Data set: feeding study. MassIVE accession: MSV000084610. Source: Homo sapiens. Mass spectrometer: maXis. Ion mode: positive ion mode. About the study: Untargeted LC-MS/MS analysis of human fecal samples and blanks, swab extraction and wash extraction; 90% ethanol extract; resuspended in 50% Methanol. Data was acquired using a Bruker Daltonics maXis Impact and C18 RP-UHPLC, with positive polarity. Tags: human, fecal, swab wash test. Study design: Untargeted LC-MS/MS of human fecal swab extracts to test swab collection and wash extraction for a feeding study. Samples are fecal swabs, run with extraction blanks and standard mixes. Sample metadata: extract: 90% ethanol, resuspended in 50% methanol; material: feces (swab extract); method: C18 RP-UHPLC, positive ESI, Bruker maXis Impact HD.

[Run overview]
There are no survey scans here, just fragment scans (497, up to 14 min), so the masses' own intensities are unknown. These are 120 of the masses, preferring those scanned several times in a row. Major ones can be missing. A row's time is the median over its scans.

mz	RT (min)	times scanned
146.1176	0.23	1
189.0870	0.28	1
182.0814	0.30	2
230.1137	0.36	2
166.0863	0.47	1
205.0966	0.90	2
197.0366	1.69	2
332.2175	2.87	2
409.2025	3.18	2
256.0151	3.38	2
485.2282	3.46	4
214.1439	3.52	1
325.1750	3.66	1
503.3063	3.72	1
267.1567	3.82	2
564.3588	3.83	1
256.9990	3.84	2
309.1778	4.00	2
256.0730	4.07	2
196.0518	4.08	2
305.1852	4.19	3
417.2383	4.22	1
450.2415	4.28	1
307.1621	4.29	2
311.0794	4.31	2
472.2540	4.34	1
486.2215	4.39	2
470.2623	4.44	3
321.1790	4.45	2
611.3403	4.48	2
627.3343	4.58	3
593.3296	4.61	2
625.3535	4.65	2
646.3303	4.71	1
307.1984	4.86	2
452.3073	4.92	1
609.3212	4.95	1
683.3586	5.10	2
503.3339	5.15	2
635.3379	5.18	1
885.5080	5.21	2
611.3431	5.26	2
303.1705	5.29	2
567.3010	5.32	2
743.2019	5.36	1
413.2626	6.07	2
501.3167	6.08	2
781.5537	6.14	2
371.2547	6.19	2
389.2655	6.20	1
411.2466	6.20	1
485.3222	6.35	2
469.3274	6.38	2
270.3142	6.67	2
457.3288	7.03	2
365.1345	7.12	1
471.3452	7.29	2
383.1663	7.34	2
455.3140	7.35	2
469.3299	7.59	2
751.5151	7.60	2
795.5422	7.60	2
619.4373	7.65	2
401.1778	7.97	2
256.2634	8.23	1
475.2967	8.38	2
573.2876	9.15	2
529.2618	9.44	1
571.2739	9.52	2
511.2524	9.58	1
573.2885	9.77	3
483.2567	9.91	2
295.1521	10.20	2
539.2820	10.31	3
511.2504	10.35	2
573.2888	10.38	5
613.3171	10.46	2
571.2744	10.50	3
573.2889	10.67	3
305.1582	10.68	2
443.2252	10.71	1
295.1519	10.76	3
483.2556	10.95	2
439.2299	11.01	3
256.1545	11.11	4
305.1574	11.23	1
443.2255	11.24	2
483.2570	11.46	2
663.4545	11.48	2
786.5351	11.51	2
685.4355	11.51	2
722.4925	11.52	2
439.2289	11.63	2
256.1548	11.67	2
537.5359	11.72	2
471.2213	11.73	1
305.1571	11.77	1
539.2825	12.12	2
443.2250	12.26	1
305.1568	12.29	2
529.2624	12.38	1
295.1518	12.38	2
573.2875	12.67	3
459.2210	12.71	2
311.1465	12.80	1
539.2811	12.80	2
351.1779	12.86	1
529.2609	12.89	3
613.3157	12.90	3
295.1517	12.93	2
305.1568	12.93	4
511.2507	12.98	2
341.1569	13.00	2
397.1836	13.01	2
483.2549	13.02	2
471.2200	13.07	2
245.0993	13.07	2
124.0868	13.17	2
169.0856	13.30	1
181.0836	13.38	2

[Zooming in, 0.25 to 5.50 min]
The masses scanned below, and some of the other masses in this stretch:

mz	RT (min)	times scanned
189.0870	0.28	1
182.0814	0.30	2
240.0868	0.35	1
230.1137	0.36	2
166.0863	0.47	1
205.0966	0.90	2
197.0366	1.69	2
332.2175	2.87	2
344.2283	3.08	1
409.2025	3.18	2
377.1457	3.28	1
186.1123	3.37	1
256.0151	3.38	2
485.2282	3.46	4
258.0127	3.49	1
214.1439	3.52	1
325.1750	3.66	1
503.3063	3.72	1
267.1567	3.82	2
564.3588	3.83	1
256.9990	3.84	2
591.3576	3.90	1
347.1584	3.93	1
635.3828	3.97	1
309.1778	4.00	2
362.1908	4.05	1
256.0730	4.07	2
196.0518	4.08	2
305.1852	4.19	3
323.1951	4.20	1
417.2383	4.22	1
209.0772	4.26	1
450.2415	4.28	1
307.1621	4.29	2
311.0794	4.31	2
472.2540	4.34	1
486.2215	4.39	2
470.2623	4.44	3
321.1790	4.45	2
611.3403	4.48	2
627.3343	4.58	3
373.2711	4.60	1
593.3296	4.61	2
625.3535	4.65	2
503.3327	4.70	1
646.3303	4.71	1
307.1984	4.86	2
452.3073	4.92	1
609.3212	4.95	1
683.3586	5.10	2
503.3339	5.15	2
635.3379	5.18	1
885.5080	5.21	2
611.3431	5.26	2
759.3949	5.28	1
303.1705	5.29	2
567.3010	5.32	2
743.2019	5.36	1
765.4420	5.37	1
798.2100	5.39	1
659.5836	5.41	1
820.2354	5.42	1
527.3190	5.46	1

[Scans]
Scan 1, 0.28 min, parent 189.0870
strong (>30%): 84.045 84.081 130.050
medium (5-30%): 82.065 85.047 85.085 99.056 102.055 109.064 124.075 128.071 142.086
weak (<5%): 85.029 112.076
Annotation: Ion formula C7H13N2O4+; adduct and structure open. Class: Carboxylic acids and derivatives.
Peak formulas, by exact mass: m/z 82.065 C5H8N+ | m/z 84.045 C4H6NO+ | m/z 84.081 C5H10N+ | m/z 85.029 C4H5O2+ | m/z 99.056 C4H7N2O+ (loss of C3H6O3) | m/z 102.055 C4H8NO2+ (loss of C3H5NO2) | m/z 112.076 C6H10NO+ (loss of CH3NO3) | m/z 128.071 C6H10NO2+ (loss of CH3NO2) | m/z 130.050 C5H8NO3+ (loss of C2H5NO)
Candidates for C7H12N2O4 [M+H]+, with the chance of each: Aceglutamide, CC(=O)NC(CCC(N)=O)C(=O)O (0.36) | 5-acetamido-2-amino-5-oxopentanoic acid, CC(=O)NC(=O)CCC(N)C(=O)O (0.07) | not listed (0.57)

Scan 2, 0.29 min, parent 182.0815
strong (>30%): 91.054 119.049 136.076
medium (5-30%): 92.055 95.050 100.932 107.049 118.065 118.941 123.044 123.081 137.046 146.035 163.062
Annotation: [M+H]+ of C9H11NO3, probably Tyrosine, NC(Cc1ccc(O)cc1)C(=O)O.
Peak formulas, by exact mass: m/z 91.054 C7H7+ benzyl/tropylium | m/z 95.050 C6H7O+ (loss of C3H5NO2) | m/z 107.049 C7H7O+ hydroxybenzyl | m/z 118.065 C8H8N+ (loss of CH2O2 + H2O) | m/z 119.049 C8H7O+ (loss of CH5NO2) | m/z 136.076 C8H10NO+ tyrosine immonium
Candidates for C9H11NO3 [M+H]+, with the chance of each: Tyrosine, NC(Cc1ccc(O)cc1)C(=O)O (0.86) | not listed (0.14)

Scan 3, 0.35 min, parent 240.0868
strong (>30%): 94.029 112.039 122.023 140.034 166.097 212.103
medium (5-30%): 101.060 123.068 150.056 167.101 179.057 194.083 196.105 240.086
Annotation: Likely formula C11H13NO5 ([M+H]+, ion C11H14NO5+).
Peak formulas, by exact mass: m/z 94.029 C5H4NO+ | m/z 101.060 C5H9O2+ | m/z 112.039 C5H6NO2+ | m/z 122.023 C6H4NO2+ | m/z 140.034 C6H6NO3+ | m/z 150.056 C8H8NO2+ (loss of C3H6O3) | m/z 240.086 C11H14NO5+ precursor

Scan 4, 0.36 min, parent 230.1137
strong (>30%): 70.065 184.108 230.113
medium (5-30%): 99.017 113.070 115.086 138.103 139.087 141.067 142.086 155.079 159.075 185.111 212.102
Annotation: Ion formula C9H16N3O4+; adduct and structure open.
Peak formulas, by exact mass: m/z 70.065 C4H8N+ | m/z 99.017 C3H3N2O2+ | m/z 113.070 C5H9N2O+ | m/z 115.086 C5H11N2O+ | m/z 138.103 C7H12N3+ (loss of C2H4O4) | m/z 139.087 C7H11N2O+ (loss of C2H5NO3) | m/z 141.067 C6H9N2O2+ (loss of C3H7NO2) | m/z 142.086 C7H12NO2+ (loss of C2H4N2O2) | m/z 159.075 C6H11N2O3+ (loss of C3H5NO) | m/z 184.108 C8H14N3O2+ (loss of CH2O2) | m/z 212.102 C9H14N3O3+ (loss of H2O) | m/z 230.113 C9H16N3O4+ precursor

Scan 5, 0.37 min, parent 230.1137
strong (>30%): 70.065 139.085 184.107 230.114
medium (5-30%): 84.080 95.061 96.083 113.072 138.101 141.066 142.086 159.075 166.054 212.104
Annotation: Ion formula probably C9H16N3O4+.
Peak formulas, by exact mass: m/z 70.065 C4H8N+ | m/z 84.080 C5H10N+ | m/z 95.061 C5H7N2+ | m/z 113.072 C5H9N2O+ | m/z 138.101 C7H12N3+ (loss of C2H4O4) | m/z 139.085 C7H11N2O+ (loss of C2H5NO3) | m/z 141.066 C6H9N2O2+ (loss of C3H7NO2) | m/z 142.086 C7H12NO2+ (loss of C2H4N2O2) | m/z 159.075 C6H11N2O3+ (loss of C3H5NO) | m/z 184.107 C8H14N3O2+ (loss of CH2O2) | m/z 212.104 C9H14N3O3+ (loss of H2O) | m/z 230.114 C9H16N3O4+ precursor

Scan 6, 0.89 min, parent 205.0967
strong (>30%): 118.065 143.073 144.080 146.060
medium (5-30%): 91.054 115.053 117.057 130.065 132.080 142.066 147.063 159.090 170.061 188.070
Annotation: [M+H]+ of C11H12N2O2, probably Tryptophan, NC(Cc1c[nH]c2ccccc12)C(=O)O.
Peak formulas, by exact mass: m/z 91.054 C7H7+ | m/z 115.053 C9H7+ (loss of C2H6N2O2) | m/z 118.065 C8H8N+ (loss of C3H5NO2) | m/z 130.065 C9H8N+ indolylmethyl (quinolinium) | m/z 132.080 C9H10N+ (loss of C2H3NO2) | m/z 142.066 C10H8N+ (loss of CH5NO2) | m/z 144.080 C10H10N+ (loss of CH3NO2) | m/z 146.060 C9H8NO+ (loss of C2H5NO) | m/z 159.090 C10H11N2+ tryptophan immonium | m/z 170.061 C11H8NO+ (loss of H2O + NH3) | m/z 188.070 C11H10NO2+ (loss of NH3)
Candidates for C11H12N2O2 [M+H]+, with the chance of each: Tryptophan, NC(Cc1c[nH]c2ccccc12)C(=O)O (0.72) | not listed (0.28)

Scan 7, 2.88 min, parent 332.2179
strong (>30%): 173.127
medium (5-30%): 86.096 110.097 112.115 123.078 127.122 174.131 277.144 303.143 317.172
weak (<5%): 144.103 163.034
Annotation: Likely formula C15H29N3O5 ([M+H]+, ion C15H30N3O5+). Class: Carboxylic acids and derivatives.
Peak formulas, by exact mass: m/z 86.096 C5H12N+ | m/z 110.097 C7H12N+ | m/z 127.122 C7H15N2+ | m/z 163.034 C4H7N2O5+ | m/z 173.127 C8H17N2O2+

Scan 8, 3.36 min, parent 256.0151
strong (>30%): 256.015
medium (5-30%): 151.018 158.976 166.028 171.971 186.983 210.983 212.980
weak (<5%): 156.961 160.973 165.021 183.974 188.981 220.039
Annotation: lamotrigine, Nc1nnc(-c2cccc(Cl)c2Cl)c(N)n1; C9H7Cl2N5, [M+H]+. No standard was run.
Peak formulas, by exact mass: m/z 165.021 C8H6ClN2+ (loss of CH2ClN3) | m/z 171.971 C7H4Cl2N+ (loss of C2H4N4) | m/z 186.983 C7H5Cl2N2+ (loss of C2H3N3) | m/z 220.039 C9H7ClN5+ (loss of HCl) | m/z 256.015 C9H8Cl2N5+ precursor
Candidates for C9H7Cl2N5 [M+H]+, with the chance of each: lamotrigine, Nc1nnc(-c2cccc(Cl)c2Cl)c(N)n1 (0.98) | not listed (0.02)

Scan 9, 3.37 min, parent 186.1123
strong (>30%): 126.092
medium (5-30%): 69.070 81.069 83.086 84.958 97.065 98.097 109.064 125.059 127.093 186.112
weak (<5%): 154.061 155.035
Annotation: Likely formula C9H15NO3 ([M+H]+, ion C9H16NO3+).
Peak formulas, by exact mass: m/z 69.070 C5H9+ | m/z 81.069 C6H9+ | m/z 83.086 C6H11+ | m/z 97.065 C6H9O+ (loss of C3H7NO2) | m/z 98.097 C6H12N+ (loss of C3H4O3) | m/z 109.064 C7H9O+ (loss of C2H7NO2) | m/z 125.059 C7H9O2+ (loss of C2H7NO) | m/z 126.092 C7H12NO+ (loss of C2H4O2) | m/z 186.112 C9H16NO3+ precursor

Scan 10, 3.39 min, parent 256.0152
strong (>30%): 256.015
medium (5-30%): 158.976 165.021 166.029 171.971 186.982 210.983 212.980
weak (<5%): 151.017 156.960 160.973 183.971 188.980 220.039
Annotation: lamotrigine, Nc1nnc(-c2cccc(Cl)c2Cl)c(N)n1; C9H7Cl2N5, [M+H]+. No standard was run.
Peak formulas, by exact mass: m/z 165.021 C8H6ClN2+ (loss of CH2ClN3) | m/z 171.971 C7H4Cl2N+ (loss of C2H4N4) | m/z 186.982 C7H5Cl2N2+ (loss of C2H3N3) | m/z 220.039 C9H7ClN5+ (loss of HCl) | m/z 256.015 C9H8Cl2N5+ precursor
Candidates for C9H7Cl2N5 [M+H]+, with the chance of each: lamotrigine, Nc1nnc(-c2cccc(Cl)c2Cl)c(N)n1 (0.98) | not listed (0.02)

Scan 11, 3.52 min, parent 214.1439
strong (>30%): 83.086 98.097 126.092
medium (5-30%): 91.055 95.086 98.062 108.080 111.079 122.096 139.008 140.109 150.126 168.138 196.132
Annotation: Likely formula C11H19NO3 ([M+H]+, ion C11H20NO3+).
Peak formulas, by exact mass: m/z 83.086 C6H11+ | m/z 91.055 C7H7+ | m/z 95.086 C7H11+ | m/z 98.097 C6H12N+ | m/z 108.080 C7H10N+ | m/z 111.079 C7H11O+ | m/z 122.096 C8H12N+ (loss of C3H8O3) | m/z 126.092 C7H12NO+ (loss of C4H8O2) | m/z 150.126 C10H16N+ (loss of CH2O2 + H2O) | m/z 168.138 C10H18NO+ (loss of CH2O2) | m/z 196.132 C11H18NO2+ (loss of H2O)

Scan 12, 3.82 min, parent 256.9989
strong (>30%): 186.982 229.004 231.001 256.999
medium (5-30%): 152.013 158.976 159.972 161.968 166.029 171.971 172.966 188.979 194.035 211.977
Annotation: Likely formula C9H6Cl2N4O ([M+H]+, ion C9H7Cl2N4O+).
Peak formulas, by exact mass: m/z 158.976 C7H5Cl2+ (loss of C2H2N4O) | m/z 159.972 C6H4Cl2N+ (loss of C3H3N3O) | m/z 171.971 C7H4Cl2N+ (loss of C2H3N3O) | m/z 172.966 C6H3Cl2N2+ (loss of C3H4N2O) | m/z 186.982 C7H5Cl2N2+ (loss of C2H2N2O) | m/z 211.977 C8H4Cl2N3+ (loss of CH3NO) | m/z 229.004 C8H7Cl2N4+ (loss of CO) | m/z 256.999 C9H7Cl2N4O+ precursor
Candidates for C9H6Cl2N4O [M+H]+, with the chance of each: 3-amino-6-(2,3-dichlorophenyl)-4H-1,2,4-triazin-5-one, Nc1nnc(-c2cccc(Cl)c2Cl)c(=O)[nH]1 (0.48) | not listed (0.52)

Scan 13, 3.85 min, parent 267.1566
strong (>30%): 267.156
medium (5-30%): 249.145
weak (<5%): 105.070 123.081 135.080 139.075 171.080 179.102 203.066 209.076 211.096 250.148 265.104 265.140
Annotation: [M+Na]+ of C13H24O4; a weak lead is Brassylic acid, O=C(O)CCCCCCCCCCCC(=O)O or something close to it.
Peak formulas, by exact mass: m/z 105.070 C8H9+ | m/z 135.080 C9H11O+ | m/z 139.075 C8H11O2+ | m/z 179.102 C9H16NaO2+ (loss of C4H8O2) | m/z 249.145 C13H22NaO3+ (loss of H2O) | m/z 267.156 C13H24NaO4+ precursor
Candidates for C13H24O4 [M+Na]+, with the chance of each: Brassylic acid, O=C(O)CCCCCCCCCCCC(=O)O (0.38) | 7-Megastigmene-3,5,6,9-tetraol, CC(O)C=CC1(O)C(C)(C)CC(O)CC1(C)O (0.03) | not listed (0.59)

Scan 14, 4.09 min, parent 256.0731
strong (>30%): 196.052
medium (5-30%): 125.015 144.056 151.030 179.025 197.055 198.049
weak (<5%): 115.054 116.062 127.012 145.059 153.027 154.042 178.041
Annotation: Likely formula C12H14ClNO3 ([M+H]+, ion C12H15ClNO3+).
Peak formulas, by exact mass: m/z 125.015 C7H6Cl+ | m/z 144.056 C7H11ClN+ | m/z 151.030 C9H8Cl+ | m/z 179.025 C10H8ClO+ (loss of C2H7NO2) | m/z 196.052 C10H11ClNO+ (loss of C2H4O2)
Candidates for C12H14ClNO3 [M+H]+, with the chance of each: 4-acetamido-3-(4-chlorophenyl)butanoic acid, CC(=O)NCC(CC(=O)O)c1ccc(Cl)cc1 (0.38) | not listed (0.62)

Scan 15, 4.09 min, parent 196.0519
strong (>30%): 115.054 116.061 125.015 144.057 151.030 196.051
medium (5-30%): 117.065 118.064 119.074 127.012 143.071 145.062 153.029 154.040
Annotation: Reads as calcium adduct ion (CaC7H12N2O2+).

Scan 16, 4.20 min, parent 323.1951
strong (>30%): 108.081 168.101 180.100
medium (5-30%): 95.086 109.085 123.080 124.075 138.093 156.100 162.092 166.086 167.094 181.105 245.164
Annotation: Ion formula probably C17H27N2O4+. This ion alone may not settle the call.
Peak formulas, by exact mass: m/z 95.086 C7H11+ | m/z 108.081 C7H10N+ | m/z 124.075 C7H10NO+ | m/z 138.093 C8H12NO+ | m/z 156.100 C8H14NO2+ | m/z 162.092 C10H12NO+ | m/z 166.086 C9H12NO2+ | m/z 168.101 C9H14NO2+ | m/z 180.100 C10H14NO2+ | m/z 245.164 C15H21N2O+ (loss of C2H6O3)

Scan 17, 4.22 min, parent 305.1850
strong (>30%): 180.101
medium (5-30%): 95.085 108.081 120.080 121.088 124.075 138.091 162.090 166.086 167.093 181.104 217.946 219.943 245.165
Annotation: Ion formula C17H25N2O3+; adduct and structure open.
Peak formulas, by exact mass: m/z 95.085 C7H11+ | m/z 108.081 C7H10N+ | m/z 120.080 C8H10N+ | m/z 124.075 C7H10NO+ | m/z 138.091 C8H12NO+ | m/z 162.090 C10H12NO+ | m/z 166.086 C9H12NO2+ | m/z 180.101 C10H14NO2+ | m/z 245.165 C15H21N2O+ (loss of C2H4O2)

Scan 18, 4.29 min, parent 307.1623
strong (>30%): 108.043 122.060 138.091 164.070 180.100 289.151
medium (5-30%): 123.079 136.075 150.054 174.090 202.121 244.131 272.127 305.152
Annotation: Ion formula probably C16H23N2O4+. This scan alone may not settle the call.
Peak formulas, by exact mass: m/z 108.043 C6H6NO+ | m/z 122.060 C7H8NO+ | m/z 136.075 C8H10NO+ | m/z 138.091 C8H12NO+ | m/z 150.054 C8H8NO2+ | m/z 164.070 C9H10NO2+ | m/z 174.090 C11H12NO+ | m/z 180.100 C10H14NO2+ | m/z 202.121 C13H16NO+ | m/z 244.131 C15H18NO2+ (loss of CH5NO2) | m/z 272.127 C16H18NO3+ (loss of H2O + NH3) | m/z 289.151 C16H21N2O3+ (loss of H2O)

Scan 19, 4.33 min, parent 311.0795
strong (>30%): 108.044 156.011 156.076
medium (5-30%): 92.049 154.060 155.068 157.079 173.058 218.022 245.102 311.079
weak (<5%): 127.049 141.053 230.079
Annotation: [M+H]+ of C12H14N4O4S, probably Sulfadimethoxine, COc1cc(NS(=O)(=O)c2ccc(N)cc2)nc(OC)n1. Class: Benzene and substituted derivatives.
Peak formulas, by exact mass: m/z 92.049 C6H6N+ | m/z 108.044 C6H6NO+ | m/z 127.049 C5H7N2O2+ | m/z 154.060 C6H8N3O2+ | m/z 156.011 C6H6NO2S+ | m/z 156.076 C6H10N3O2+ | m/z 218.022 C6H8N3O4S+ (loss of C6H7N) | m/z 245.102 C12H13N4O2+ (loss of H2O2S) | m/z 311.079 C12H15N4O4S+ precursor
Candidates for C12H14N4O4S [M+H]+, with the chance of each: Sulfadimethoxine, COc1cc(NS(=O)(=O)c2ccc(N)cc2)nc(OC)n1 (0.79) | sulphamoprine, COc1cc(OC)nc(NS(=O)(=O)c2ccc(N)cc2)n1 (0.09) | Sulfadoxine, COc1ncnc(NS(=O)(=O)c2ccc(N)cc2)c1OC (0.05) | not listed (0.07)

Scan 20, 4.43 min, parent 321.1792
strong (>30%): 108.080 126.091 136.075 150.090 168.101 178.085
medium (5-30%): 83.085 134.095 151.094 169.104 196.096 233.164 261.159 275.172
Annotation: Likely formula C17H24N2O4 ([M+H]+, ion C17H25N2O4+).
Peak formulas, by exact mass: m/z 83.085 C6H11+ | m/z 108.080 C7H10N+ | m/z 126.091 C7H12NO+ | m/z 134.095 C9H12N+ | m/z 136.075 C8H10NO+ | m/z 150.090 C9H12NO+ | m/z 168.101 C9H14NO2+ | m/z 178.085 C10H12NO2+ | m/z 196.096 C10H14NO3+ | m/z 233.164 C14H21N2O+ (loss of C3H4O3) | m/z 261.159 C15H21N2O2+ (loss of C2H4O2) | m/z 275.172 C16H23N2O2+ (loss of CH2O2)

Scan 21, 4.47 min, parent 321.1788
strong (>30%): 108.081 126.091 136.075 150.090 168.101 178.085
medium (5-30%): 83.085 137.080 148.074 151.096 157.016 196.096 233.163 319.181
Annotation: Likely formula C17H24N2O4 ([M+H]+, ion C17H25N2O4+).
Peak formulas, by exact mass: m/z 83.085 C6H11+ | m/z 108.081 C7H10N+ | m/z 126.091 C7H12NO+ | m/z 136.075 C8H10NO+ | m/z 148.074 C9H10NO+ | m/z 150.090 C9H12NO+ | m/z 168.101 C9H14NO2+ | m/z 178.085 C10H12NO2+ | m/z 196.096 C10H14NO3+ | m/z 233.163 C14H21N2O+ (loss of C3H4O3)

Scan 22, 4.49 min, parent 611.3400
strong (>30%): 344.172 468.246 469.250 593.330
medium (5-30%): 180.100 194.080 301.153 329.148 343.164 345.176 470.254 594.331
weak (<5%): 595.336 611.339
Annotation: Likely formula C33H46N4O7 ([M+H]+, ion C33H47N4O7+).
Peak formulas, by exact mass: m/z 180.100 C10H14NO2+ | m/z 194.080 C10H12NO3+ | m/z 301.153 C17H21N2O3+ | m/z 593.330 C33H45N4O6+ (loss of H2O) | m/z 611.339 C33H47N4O7+ precursor
Candidates for C33H46N4O7 [M+H]+, with the chance of each: CCC1C(C=C2NC(Cc3[nH]c(CC4NC(=O)C(C(C)O)=C4C)c(C)c3CCC(=O)O)=C(CCC(=O)O)C2C)NC(=O)C1C (0.06) | CC=C1C(O)NC(Cc2[nH]c(C=c3[nH]c(=C(O)C4NC(=O)C(C)C4CC)c(C)c3CCC(=O)O)c(CCC(=O)O)c2C)C1C (0.06) | not listed (0.88)

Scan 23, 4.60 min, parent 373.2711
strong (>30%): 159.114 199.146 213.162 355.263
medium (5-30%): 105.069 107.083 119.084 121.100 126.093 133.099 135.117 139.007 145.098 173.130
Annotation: Ion formula probably C24H37O3+.
Peak formulas, by exact mass: m/z 105.069 C8H9+ | m/z 107.083 C8H11+ | m/z 119.084 C9H11+ | m/z 121.100 C9H13+ | m/z 135.117 C10H15+ | m/z 173.130 C13H17+ | m/z 199.146 C15H19+ | m/z 213.162 C16H21+ | m/z 355.263 C24H35O2+ (loss of H2O)

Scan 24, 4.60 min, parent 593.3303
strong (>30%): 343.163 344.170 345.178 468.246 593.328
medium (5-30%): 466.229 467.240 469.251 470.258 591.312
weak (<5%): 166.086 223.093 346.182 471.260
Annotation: Likely formula C33H44N4O6 ([M+H]+, ion C33H45N4O6+). Class: Tetrapyrroles and derivatives.
Peak formulas, by exact mass: m/z 466.229 C26H32N3O5+ | m/z 467.240 C28H35O6+ | m/z 470.258 C26H36N3O5+ | m/z 593.328 C33H45N4O6+ precursor
Candidates for C33H44N4O6 [M+H]+, with the chance of each: CCC1=C(C)C(=O)NC1CC1=NC(=Cc2[nH]c(CC3NC(=O)C(CC)C3C)c(C)c2CCC(=O)O)C(CCC(=O)O)=C1C (in silico) (0.12) | CCC=C(C)C(Cc1[nH]c(C=C2N=C(CC3NC(=O)C(C)=C3CC)C(C)=C2CCC(=O)O)c(CCC(=O)O)c1C)NC=O (0.04) | not listed (0.84)

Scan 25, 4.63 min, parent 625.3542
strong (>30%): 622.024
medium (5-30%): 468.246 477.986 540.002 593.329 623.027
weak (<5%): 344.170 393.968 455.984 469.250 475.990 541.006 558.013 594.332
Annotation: Ion formula C34H49N4O7+; adduct and structure open. This scan alone may not settle the call. Much of the strong signal is not assigned to this ion.

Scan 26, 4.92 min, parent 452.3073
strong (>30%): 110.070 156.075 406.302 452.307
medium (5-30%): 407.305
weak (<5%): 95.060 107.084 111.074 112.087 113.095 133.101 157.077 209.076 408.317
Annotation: Likely formula C24H41N3O5 ([M+H]+, ion C24H42N3O5+). Class: Carboxylic acids and derivatives.
Peak formulas, by exact mass: m/z 95.060 C5H7N2+ | m/z 110.070 C5H8N3+ | m/z 112.087 C5H10N3+ | m/z 113.095 C7H13O+ | m/z 156.075 C6H10N3O2+ | m/z 406.302 C23H40N3O3+ (loss of CH2O2) | m/z 408.317 C23H42N3O3+ (loss of CO2) | m/z 452.307 C24H42N3O5+ precursor
Candidates for C24H41N3O5 [M+H]+, with the chance of each: O=C(O)CCCCCCCCCCCCCCCCC(=O)NC(Cc1cnc[nH]1)C(=O)O (in silico) (0.12) | O=C(CCCCCCCC1OC1CCCCCCCCO)NC(Cc1cnc[nH]1)C(=O)O (in silico) (0.04) | not listed (0.84)

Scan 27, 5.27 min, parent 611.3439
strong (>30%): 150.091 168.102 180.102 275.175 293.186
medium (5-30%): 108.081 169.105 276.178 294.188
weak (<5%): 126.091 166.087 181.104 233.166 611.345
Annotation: Ion formula probably C33H47N4O7+. Class: Tetrapyrroles and derivatives.
Peak formulas, by exact mass: m/z 108.081 C7H10N+ | m/z 126.091 C7H12NO+ | m/z 150.091 C9H12NO+ | m/z 168.102 C9H14NO2+ | m/z 180.102 C10H14NO2+ | m/z 233.166 C14H21N2O+ | m/z 275.175 C16H23N2O2+ | m/z 611.345 C33H47N4O7+ precursor

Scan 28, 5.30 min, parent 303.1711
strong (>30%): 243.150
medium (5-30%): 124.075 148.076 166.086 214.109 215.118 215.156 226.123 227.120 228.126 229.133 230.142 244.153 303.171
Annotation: Likely formula C17H22N2O3 ([M+H]+, ion C17H23N2O3+). This scan alone may not settle the call.
Peak formulas, by exact mass: m/z 124.075 C7H10NO+ | m/z 148.076 C9H10NO+ | m/z 166.086 C9H12NO2+ | m/z 215.118 C13H15N2O+ (loss of C4H8O2) | m/z 226.123 C15H16NO+ (loss of C2H7NO2) | m/z 229.133 C14H17N2O+ (loss of C3H6O2) | m/z 243.150 C15H19N2O+ (loss of C2H4O2) | m/z 303.171 C17H23N2O3+ precursor
Candidates for C17H22N2O3 [M+H]+, with the chance of each: CCC1=C(C)C(=O)NC1=Cc1[nH]c(C)c(CCC(=O)O)c1C (0.15) | CCC1=C(CC)C(=Cc2[nH]cc(CCC(=O)O)c2C)NC1=O (0.03) | not listed (0.82)

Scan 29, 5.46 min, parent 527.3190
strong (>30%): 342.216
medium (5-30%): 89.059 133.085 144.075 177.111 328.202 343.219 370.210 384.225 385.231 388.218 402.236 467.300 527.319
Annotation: Ion formula probably C29H43N4O5+. This scan alone may not settle the call.
Peak formulas, by exact mass: m/z 144.075 C5H10N3O2+ | m/z 328.202 C19H26N3O2+ | m/z 342.216 C20H28N3O2+ | m/z 370.210 C21H28N3O3+ | m/z 384.225 C22H30N3O3+ | m/z 388.218 C21H30N3O4+ | m/z 402.236 C22H32N3O4+ | m/z 467.300 C27H39N4O3+ (loss of C2H4O2)

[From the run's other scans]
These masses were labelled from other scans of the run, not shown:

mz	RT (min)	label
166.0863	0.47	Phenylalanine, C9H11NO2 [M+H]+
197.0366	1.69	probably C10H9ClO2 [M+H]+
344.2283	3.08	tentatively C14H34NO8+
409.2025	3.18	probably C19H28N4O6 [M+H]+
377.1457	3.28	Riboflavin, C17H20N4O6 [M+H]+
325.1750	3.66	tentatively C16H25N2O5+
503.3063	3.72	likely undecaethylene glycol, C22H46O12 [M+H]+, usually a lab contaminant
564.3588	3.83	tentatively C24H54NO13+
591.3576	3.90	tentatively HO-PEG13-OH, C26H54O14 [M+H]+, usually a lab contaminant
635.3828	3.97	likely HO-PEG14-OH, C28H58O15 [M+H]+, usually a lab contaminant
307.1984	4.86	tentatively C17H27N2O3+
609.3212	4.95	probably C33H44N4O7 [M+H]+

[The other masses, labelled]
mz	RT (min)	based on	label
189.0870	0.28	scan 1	C7H13N2O4+
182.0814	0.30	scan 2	likely Tyrosine, C9H11NO3 [M+H]+
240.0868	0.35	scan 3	probably C11H13NO5 [M+H]+
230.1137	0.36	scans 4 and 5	C9H16N3O4+
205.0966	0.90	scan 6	likely Tryptophan, C11H12N2O2 [M+H]+
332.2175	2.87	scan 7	probably C15H29N3O5 [M+H]+
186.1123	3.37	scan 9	probably C9H15NO3 [M+H]+
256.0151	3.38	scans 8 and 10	lamotrigine, C9H7Cl2N5 [M+H]+
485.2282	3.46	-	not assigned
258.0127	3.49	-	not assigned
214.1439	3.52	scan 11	probably C11H19NO3 [M+H]+
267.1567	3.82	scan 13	tentatively Brassylic acid or an isomer, C13H24O4 [M+Na]+, usually a lab contaminant
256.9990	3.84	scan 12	probably C9H6Cl2N4O [M+H]+
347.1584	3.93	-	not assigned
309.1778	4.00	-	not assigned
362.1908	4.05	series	probably an ethoxylated polymer, one of a series with steps of C2H4O
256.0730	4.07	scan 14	probably C12H14ClNO3 [M+H]+
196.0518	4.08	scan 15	probably a calcium adduct ion
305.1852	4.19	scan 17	C17H25N2O3+
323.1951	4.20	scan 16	tentatively C17H27N2O4+
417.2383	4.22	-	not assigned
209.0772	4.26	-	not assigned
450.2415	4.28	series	probably an ethoxylated polymer, one of a series with steps of C2H4O
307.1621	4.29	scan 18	tentatively C16H23N2O4+
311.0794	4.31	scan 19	likely Sulfadimethoxine, C12H14N4O4S [M+H]+, often an added standard
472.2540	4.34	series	probably an ethoxylated polymer, one of a series with steps of C2H4O
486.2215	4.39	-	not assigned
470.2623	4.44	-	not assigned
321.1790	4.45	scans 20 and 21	probably C17H24N2O4 [M+H]+
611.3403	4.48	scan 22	probably C33H46N4O7 [M+H]+
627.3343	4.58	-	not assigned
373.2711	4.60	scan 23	tentatively C24H37O3+
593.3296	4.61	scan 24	probably C33H44N4O6 [M+H]+
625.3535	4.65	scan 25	probably C34H49N4O7+ (the spectrum may be mixed)
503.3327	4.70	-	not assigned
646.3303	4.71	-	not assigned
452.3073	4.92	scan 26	probably C24H41N3O5 [M+H]+
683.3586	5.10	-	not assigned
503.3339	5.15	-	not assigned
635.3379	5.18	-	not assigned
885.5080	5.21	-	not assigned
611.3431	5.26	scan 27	tentatively C33H47N4O7+
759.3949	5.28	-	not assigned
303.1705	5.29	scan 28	probably C17H22N2O3 [M+H]+
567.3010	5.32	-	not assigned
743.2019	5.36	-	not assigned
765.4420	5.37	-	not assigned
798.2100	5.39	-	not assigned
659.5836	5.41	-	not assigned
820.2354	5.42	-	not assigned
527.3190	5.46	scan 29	tentatively C29H43N4O5+